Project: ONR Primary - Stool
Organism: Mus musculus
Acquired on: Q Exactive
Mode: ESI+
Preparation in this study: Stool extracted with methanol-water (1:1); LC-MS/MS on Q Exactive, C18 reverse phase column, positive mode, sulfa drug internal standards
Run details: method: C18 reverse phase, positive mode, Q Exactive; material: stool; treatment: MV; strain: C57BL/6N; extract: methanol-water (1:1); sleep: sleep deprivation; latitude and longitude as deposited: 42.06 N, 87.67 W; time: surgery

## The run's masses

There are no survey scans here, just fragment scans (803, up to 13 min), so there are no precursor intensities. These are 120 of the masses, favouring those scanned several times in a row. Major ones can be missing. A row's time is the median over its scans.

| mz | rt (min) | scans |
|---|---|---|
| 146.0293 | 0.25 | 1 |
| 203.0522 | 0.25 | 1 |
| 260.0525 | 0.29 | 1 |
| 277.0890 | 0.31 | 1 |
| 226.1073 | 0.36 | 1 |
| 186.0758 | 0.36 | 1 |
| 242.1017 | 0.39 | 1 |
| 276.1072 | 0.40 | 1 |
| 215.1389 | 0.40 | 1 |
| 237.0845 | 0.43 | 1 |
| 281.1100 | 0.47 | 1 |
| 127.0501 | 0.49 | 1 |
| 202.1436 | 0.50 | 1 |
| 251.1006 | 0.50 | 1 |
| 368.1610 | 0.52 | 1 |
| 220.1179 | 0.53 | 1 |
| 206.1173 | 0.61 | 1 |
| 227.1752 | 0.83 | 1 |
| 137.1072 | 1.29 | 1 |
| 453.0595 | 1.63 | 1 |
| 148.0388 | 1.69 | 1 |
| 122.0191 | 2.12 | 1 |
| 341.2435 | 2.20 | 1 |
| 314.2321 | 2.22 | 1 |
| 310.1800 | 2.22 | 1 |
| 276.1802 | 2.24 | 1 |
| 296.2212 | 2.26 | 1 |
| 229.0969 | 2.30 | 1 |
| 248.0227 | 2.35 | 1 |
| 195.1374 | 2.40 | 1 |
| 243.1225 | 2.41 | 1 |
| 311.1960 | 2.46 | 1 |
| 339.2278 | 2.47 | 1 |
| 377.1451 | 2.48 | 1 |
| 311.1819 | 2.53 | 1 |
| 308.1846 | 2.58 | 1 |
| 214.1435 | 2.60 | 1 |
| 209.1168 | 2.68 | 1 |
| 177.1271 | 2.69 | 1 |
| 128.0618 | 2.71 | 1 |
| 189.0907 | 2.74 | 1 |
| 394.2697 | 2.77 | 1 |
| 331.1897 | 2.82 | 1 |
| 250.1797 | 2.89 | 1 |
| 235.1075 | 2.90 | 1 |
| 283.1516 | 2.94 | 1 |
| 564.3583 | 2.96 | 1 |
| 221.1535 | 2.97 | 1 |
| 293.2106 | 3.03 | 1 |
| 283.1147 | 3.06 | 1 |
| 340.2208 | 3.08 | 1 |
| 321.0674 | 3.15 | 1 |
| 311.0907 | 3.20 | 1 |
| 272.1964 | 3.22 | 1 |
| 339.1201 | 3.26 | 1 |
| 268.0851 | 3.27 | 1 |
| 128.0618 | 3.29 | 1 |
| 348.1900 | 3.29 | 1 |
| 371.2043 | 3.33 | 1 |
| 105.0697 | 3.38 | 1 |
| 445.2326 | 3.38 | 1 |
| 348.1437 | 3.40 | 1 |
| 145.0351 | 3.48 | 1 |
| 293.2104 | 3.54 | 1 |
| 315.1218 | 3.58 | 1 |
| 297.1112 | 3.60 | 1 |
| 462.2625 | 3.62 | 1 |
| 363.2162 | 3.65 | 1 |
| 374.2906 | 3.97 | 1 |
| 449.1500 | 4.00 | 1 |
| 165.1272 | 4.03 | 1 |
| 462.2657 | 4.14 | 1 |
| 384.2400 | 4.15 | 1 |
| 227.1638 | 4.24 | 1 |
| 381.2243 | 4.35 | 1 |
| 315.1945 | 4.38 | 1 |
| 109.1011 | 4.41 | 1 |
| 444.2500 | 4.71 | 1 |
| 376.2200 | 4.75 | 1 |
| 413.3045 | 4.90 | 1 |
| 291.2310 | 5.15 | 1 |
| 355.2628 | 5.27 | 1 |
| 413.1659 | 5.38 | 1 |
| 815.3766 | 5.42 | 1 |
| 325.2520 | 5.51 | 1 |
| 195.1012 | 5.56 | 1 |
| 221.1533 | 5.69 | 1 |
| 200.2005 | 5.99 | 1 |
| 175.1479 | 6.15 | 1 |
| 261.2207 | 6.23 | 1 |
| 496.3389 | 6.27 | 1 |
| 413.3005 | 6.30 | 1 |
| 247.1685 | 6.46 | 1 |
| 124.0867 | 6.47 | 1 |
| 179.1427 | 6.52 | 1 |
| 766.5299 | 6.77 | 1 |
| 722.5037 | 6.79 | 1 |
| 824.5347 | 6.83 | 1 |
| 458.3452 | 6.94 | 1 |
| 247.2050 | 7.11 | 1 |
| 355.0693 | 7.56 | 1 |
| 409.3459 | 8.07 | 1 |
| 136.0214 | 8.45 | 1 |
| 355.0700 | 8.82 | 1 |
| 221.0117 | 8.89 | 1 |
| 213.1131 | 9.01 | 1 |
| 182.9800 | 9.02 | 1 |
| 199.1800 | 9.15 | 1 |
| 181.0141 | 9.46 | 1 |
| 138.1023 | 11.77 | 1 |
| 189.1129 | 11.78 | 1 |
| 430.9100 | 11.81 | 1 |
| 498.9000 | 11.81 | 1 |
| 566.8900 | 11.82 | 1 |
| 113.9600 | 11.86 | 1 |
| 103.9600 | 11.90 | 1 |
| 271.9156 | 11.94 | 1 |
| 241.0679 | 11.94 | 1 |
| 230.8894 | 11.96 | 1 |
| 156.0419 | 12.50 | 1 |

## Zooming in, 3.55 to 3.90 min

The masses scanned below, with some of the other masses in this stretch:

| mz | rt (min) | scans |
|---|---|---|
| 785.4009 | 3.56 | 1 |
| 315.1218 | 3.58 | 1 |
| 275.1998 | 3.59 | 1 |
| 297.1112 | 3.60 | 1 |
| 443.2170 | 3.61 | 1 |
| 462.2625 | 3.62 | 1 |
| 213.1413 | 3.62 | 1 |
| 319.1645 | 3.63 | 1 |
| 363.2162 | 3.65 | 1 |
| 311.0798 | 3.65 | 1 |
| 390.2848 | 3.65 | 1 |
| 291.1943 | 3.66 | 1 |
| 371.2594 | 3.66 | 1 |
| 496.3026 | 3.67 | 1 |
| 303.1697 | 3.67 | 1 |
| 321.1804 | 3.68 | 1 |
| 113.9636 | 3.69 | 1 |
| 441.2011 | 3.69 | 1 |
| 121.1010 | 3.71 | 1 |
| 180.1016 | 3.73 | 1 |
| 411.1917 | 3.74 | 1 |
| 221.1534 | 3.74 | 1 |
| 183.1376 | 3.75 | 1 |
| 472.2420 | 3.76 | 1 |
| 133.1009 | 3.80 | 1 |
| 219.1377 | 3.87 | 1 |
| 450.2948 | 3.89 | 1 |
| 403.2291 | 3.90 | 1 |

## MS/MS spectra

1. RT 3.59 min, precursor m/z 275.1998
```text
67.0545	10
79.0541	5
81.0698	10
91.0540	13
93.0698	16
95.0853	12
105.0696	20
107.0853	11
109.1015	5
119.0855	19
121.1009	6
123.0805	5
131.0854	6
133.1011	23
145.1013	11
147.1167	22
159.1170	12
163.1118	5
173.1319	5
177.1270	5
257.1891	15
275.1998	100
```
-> Composition C18H27O2+; not identified further. (p = 1.00). Likely class: Fatty Acyls.
Annotated peaks:
- 275.1998 precursor
- 257.1891 C18H25O+ loss of H2O
- 177.1270 C12H17O+ loss of C6H10O
- 173.1319 C13H17+
- 163.1118 C11H15O+
- 159.1170 C12H15+
- 147.1167 C11H15+
- 145.1013 C11H13+
- 133.1011 C10H13+
- 131.0854 C10H11+
- 123.0805 C8H11O+
- 121.1009 C9H13+
- 119.0855 C9H11+
- 109.1015 C8H13+
- 107.0853 C8H11+
- 105.0696 C8H9+
- 95.0853 C7H11+
- 93.0698 C7H9+
- 91.0540 C7H7+
- 81.0698 C6H9+
- 79.0541 C6H7+
- 67.0545 C5H7+

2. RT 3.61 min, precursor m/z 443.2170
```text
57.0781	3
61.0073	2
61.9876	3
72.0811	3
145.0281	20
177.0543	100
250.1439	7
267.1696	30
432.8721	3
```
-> Composition C24H31N2O6+; not identified further. (p = 0.95). Likely class: Cinnamic acids and derivatives.
Annotated peaks:
- 267.1696 C14H23N2O3+
- 250.1439 C14H20NO3+
- 177.0543 C10H9O3+
- 145.0281 C9H5O2+

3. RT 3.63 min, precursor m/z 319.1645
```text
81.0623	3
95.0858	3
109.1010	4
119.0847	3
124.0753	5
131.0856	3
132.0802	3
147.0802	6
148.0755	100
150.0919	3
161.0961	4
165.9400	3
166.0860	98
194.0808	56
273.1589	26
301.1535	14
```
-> Ion C17H23N2O4+, likely [M+H]+ of C17H22N2O4; structure open. (p = 0.95).
Annotated peaks:
- 301.1535 C17H21N2O3+ loss of H2O
- 273.1589 C16H21N2O2+ loss of CH2O2
- 194.0808 C10H12NO3+
- 166.0860 C9H12NO2+
- 148.0755 C9H10NO+
- 147.0802 C10H11O+
- 124.0753 C7H10NO+

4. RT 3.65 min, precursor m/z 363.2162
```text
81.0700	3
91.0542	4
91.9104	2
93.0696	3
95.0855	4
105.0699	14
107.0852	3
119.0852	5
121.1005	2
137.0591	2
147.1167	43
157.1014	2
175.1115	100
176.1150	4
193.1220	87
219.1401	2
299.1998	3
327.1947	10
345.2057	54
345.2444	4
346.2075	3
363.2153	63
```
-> Composition C21H31O5+; not identified further. (p = 1.00).
Annotated peaks:
- 363.2153 precursor
- 345.2057 C21H29O4+ loss of H2O
- 327.1947 C21H27O3+ loss of 2 H2O
- 193.1220 C12H17O2+
- 175.1115 C12H15O+
- 147.1167 C11H15+
- 119.0852 C9H11+
- 105.0699 C8H9+
- 95.0855 C7H11+
Possible structures for C21H30O5 [M+H]+ (probability):
- 0.12 Poststerone, CC(=O)C1CCC2(O)C3=CC(=O)C4CC(O)C(O)CC4(C)C3CCC12C
- 0.11 Chaetopenoid D, CCC(C=CC=CC(=O)OC1C=CC2=CC(O)C(O)CC2(C)C1C)CO
- 0.77 not listed

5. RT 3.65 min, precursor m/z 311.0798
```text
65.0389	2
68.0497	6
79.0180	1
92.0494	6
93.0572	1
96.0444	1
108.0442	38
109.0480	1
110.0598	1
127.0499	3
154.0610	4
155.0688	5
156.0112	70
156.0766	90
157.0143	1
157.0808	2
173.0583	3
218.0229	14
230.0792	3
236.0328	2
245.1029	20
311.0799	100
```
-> Putatively Sulfadimethoxine (C12H14N4O4S, [M+H]+): n1c(OC)cc(NS(=O)(=O)c2ccc(N)cc2)nc1OC Alternative with the same formula: Sulfadoxine (COc1ncnc(NS(=O)(=O)c2ccc(N)cc2)c1OC).
Annotated peaks:
- 311.0799 precursor
- 245.1029 C12H13N4O2+ loss of H2O2S
- 218.0229 C6H8N3O4S+ loss of C6H7N
- 156.0766 C6H10N3O2+
- 156.0112 C6H6NO2S+
- 154.0610 C6H8N3O2+
- 127.0499 C5H7N2O2+
- 110.0598 C6H8NO+
- 108.0442 C6H6NO+
- 92.0494 C6H6N+
- 65.0389 C5H5+

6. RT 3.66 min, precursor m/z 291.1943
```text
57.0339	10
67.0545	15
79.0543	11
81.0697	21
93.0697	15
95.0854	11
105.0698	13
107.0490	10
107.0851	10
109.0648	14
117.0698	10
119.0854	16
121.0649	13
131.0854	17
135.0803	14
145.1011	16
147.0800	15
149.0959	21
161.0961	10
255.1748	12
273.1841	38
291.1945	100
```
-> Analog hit: FA 18:2;O3 | [M+H-2H2O]+ | delta -2.0157 | -H2. (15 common, 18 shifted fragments) That gives C18H27O3+. Treat the relationship as a lead only.
Annotated peaks:
- 291.1945 precursor
- 273.1841 C18H25O2+ loss of H2O
- 255.1748 C18H23O+ loss of 2 H2O
- 161.0961 C11H13O+
- 149.0959 C10H13O+
- 147.0800 C10H11O+
- 145.1011 C11H13+
- 135.0803 C9H11O+
- 131.0854 C10H11+
- 121.0649 C8H9O+
- 119.0854 C9H11+
- 117.0698 C9H9+
- 109.0648 C7H9O+
- 107.0851 C8H11+
- 107.0490 C7H7O+
- 105.0698 C8H9+
- 95.0854 C7H11+
- 93.0697 C7H9+
- 81.0697 C6H9+
- 79.0543 C6H7+
- 67.0545 C5H7+

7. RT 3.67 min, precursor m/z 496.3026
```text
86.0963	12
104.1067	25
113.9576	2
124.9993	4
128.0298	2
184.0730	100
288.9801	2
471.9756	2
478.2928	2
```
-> [M+H]+ of PC 15:0, C23H46NO8P. (p = 0.94).
Annotated peaks:
- 184.0730 C5H15NO4P+
- 124.9993 C2H6O4P+
- 104.1067 C5H14NO+
- 86.0963 C5H12N+

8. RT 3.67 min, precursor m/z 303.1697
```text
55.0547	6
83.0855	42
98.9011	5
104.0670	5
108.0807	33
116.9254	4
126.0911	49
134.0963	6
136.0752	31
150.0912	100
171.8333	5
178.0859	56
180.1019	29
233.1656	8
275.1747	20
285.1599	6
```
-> Composition C17H23N2O3+; not identified further. (p = 0.99).
Annotated peaks:
- 285.1599 C17H21N2O2+ loss of H2O
- 275.1747 C16H23N2O2+ loss of CO
- 233.1656 C14H21N2O+ loss of C3H2O2
- 180.1019 C10H14NO2+
- 178.0859 C10H12NO2+
- 150.0912 C9H12NO+
- 136.0752 C8H10NO+
- 134.0963 C9H12N+
- 126.0911 C7H12NO+
- 108.0807 C7H10N+
- 83.0855 C6H11+
- 55.0547 C4H7+

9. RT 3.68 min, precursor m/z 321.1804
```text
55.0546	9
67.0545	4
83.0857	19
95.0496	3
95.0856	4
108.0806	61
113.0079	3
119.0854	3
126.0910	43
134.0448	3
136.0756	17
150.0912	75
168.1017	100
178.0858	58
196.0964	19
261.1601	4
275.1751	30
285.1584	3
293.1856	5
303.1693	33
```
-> Ion C17H25N2O4+, likely [M+H]+ of C17H24N2O4; structure open. (p = 0.91).
Annotated peaks:
- 303.1693 C17H23N2O3+ loss of H2O
- 293.1856 C16H25N2O3+ loss of CO
- 275.1751 C16H23N2O2+ loss of CH2O2
- 261.1601 C15H21N2O2+ loss of C2H4O2
- 196.0964 C10H14NO3+
- 178.0858 C10H12NO2+
- 168.1017 C9H14NO2+
- 150.0912 C9H12NO+
- 136.0756 C8H10NO+
- 126.0910 C7H12NO+
- 108.0806 C7H10N+
- 83.0857 C6H11+
- 55.0546 C4H7+

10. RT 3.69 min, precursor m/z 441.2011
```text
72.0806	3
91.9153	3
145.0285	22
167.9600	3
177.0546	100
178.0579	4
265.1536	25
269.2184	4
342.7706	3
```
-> [M+H]+ of C24H28N2O6: Diferuloyl putrescine, COc1cc(C=CC(=O)NCCCCNC(=O)C=Cc2ccc(O)c(OC)c2)ccc1O. (p = 0.94). Likely class: Cinnamic acids and derivatives.
Annotated peaks:
- 265.1536 C14H21N2O3+ (*NCCCCNC(=O)C=Cc1ccc(O)c(OC)c1)
- 177.0546 C10H9O3+ feruloyl acylium
- 145.0285 C9H5O2+
Possible structures for C24H28N2O6 [M+H]+ (probability):
- 0.94 Diferuloyl putrescine, COc1cc(C=CC(=O)NCCCCNC(=O)C=Cc2ccc(O)c(OC)c2)ccc1O
- 0.06 not listed

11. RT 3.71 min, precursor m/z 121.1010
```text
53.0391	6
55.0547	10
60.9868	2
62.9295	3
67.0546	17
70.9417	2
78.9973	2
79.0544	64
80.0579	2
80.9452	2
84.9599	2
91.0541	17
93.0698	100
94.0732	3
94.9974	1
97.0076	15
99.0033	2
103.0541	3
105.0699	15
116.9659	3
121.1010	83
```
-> Composition C9H13+; not identified further. May be an in-source fragment. (p = 1.00).
Annotated peaks:
- 121.1010 precursor
- 105.0699 C8H9+ loss of CH4
- 93.0698 C7H9+ loss of C2H4
- 91.0541 C7H7+ loss of C2H6
- 79.0544 C6H7+ loss of C3H6
- 67.0546 C5H7+ loss of C4H6
- 55.0547 C4H7+ loss of C5H6
- 53.0391 C4H5+ loss of C5H8

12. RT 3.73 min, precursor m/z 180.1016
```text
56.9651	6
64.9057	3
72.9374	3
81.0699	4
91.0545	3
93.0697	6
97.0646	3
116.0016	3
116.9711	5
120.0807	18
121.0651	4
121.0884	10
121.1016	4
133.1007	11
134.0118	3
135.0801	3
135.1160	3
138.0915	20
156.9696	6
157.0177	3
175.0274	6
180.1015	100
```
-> Composition C10H14NO2+; not identified further. (p = 0.99).
Annotated peaks:
- 180.1015 precursor
- 138.0915 C8H12NO+ loss of C2H2O
- 135.0801 C9H11O+ loss of CH3NO
- 121.1016 C9H13+ loss of CHNO2
- 121.0884 C8H11N+•
- 121.0651 C8H9O+ loss of C2H5NO
- 120.0807 C8H10N+ loss of C2H4O2
- 97.0646 C6H9O+ loss of C4H5NO
- 93.0697 C7H9+ loss of C3H5NO2
- 91.0545 C7H7+ loss of C3H7NO2
- 81.0699 C6H9+ loss of C4H5NO2

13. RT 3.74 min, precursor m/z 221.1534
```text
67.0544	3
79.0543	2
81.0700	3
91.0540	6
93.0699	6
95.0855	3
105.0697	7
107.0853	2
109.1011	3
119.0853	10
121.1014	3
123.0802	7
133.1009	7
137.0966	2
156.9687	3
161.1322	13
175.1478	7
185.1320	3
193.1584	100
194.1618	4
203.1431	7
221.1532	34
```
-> Composition C14H21O2+; not identified further. (p = 1.00).
Annotated peaks:
- 221.1532 precursor
- 203.1431 C14H19O+ loss of H2O
- 193.1584 C13H21O+ loss of CO
- 175.1478 C13H19+ loss of CH2O2
- 161.1322 C12H17+ loss of C2H4O2
- 133.1009 C10H13+ loss of C4H8O2
- 123.0802 C8H11O+ loss of C6H10O
- 119.0853 C9H11+
- 105.0697 C8H9+
- 93.0699 C7H9+
- 91.0540 C7H7+

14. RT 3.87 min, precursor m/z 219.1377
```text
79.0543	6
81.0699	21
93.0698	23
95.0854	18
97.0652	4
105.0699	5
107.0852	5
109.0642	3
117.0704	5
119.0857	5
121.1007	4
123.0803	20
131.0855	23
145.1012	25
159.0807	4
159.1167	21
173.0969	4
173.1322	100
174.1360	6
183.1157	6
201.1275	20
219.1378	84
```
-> Ion C14H19O2+, likely [M+H]+ of C14H18O2; structure open. (p = 0.96).
Annotated peaks:
- 219.1378 precursor
- 201.1275 C14H17O+ loss of H2O
- 183.1157 C14H15+ loss of 2 H2O
- 173.1322 C13H17+ loss of CH2O2
- 173.0969 C12H13O+ loss of C2H6O
- 159.1167 C12H15+ loss of C2H4O2
- 145.1012 C11H13+ loss of C3H6O2
- 131.0855 C10H11+ loss of C4H8O2
- 123.0803 C8H11O+ loss of C6H8O
- 119.0857 C9H11+
- 117.0704 C9H9+
- 107.0852 C8H11+
- 105.0699 C8H9+
- 97.0652 C6H9O+
- 95.0854 C7H11+
- 93.0698 C7H9+
- 81.0699 C6H9+
- 79.0543 C6H7+

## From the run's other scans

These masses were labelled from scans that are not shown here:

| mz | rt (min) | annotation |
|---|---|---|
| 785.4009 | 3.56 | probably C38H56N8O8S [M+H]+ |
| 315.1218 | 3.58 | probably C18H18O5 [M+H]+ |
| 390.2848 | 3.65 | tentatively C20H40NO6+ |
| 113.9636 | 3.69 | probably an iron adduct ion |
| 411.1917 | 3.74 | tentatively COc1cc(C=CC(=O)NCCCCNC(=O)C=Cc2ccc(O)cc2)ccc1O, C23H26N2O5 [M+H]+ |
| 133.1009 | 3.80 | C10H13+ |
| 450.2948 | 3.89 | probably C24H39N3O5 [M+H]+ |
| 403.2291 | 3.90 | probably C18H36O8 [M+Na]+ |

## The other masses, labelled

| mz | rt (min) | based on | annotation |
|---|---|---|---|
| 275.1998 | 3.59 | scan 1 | C18H27O2+ |
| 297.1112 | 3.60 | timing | probably [M+H-H2O]+ of the molecule that gives 315.1218 (C18H18O5) |
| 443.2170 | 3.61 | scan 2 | C24H31N2O6+ |
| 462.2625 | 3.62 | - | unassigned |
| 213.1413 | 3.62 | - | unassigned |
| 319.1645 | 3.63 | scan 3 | probably C17H22N2O4 [M+H]+ |
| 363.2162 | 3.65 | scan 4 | C21H31O5+ |
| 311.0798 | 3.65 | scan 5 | putatively Sulfadimethoxine or an isomer, C12H14N4O4S [M+H]+, often an added standard |
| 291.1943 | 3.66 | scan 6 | C18H27O3+ |
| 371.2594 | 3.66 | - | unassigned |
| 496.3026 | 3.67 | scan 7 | PC 15:0, C23H46NO8P [M+H]+ |
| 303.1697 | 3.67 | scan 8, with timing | probably [M+H-H2O]+ of the molecule that gives 321.1804 (C17H24N2O4) |
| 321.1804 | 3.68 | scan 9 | probably C17H24N2O4 [M+H]+ |
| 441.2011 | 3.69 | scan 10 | Diferuloyl putrescine, C24H28N2O6 [M+H]+ |
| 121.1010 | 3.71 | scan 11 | C9H13+ |
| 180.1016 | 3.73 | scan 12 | C10H14NO2+ |
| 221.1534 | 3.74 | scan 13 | C14H21O2+ |
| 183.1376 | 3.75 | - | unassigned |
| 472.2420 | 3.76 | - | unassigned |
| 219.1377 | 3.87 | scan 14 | probably C14H18O2 [M+H]+ |

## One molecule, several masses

- At 3.58 min, 2 masses probably come from one molecule, C18H18O5: 315.1218 [M+H]+ and 297.1112 [M+H-H2O]+.
- At 3.68 min, 2 masses probably come from one molecule, C17H24N2O4: 321.1804 [M+H]+ and 303.1697 [M+H-H2O]+.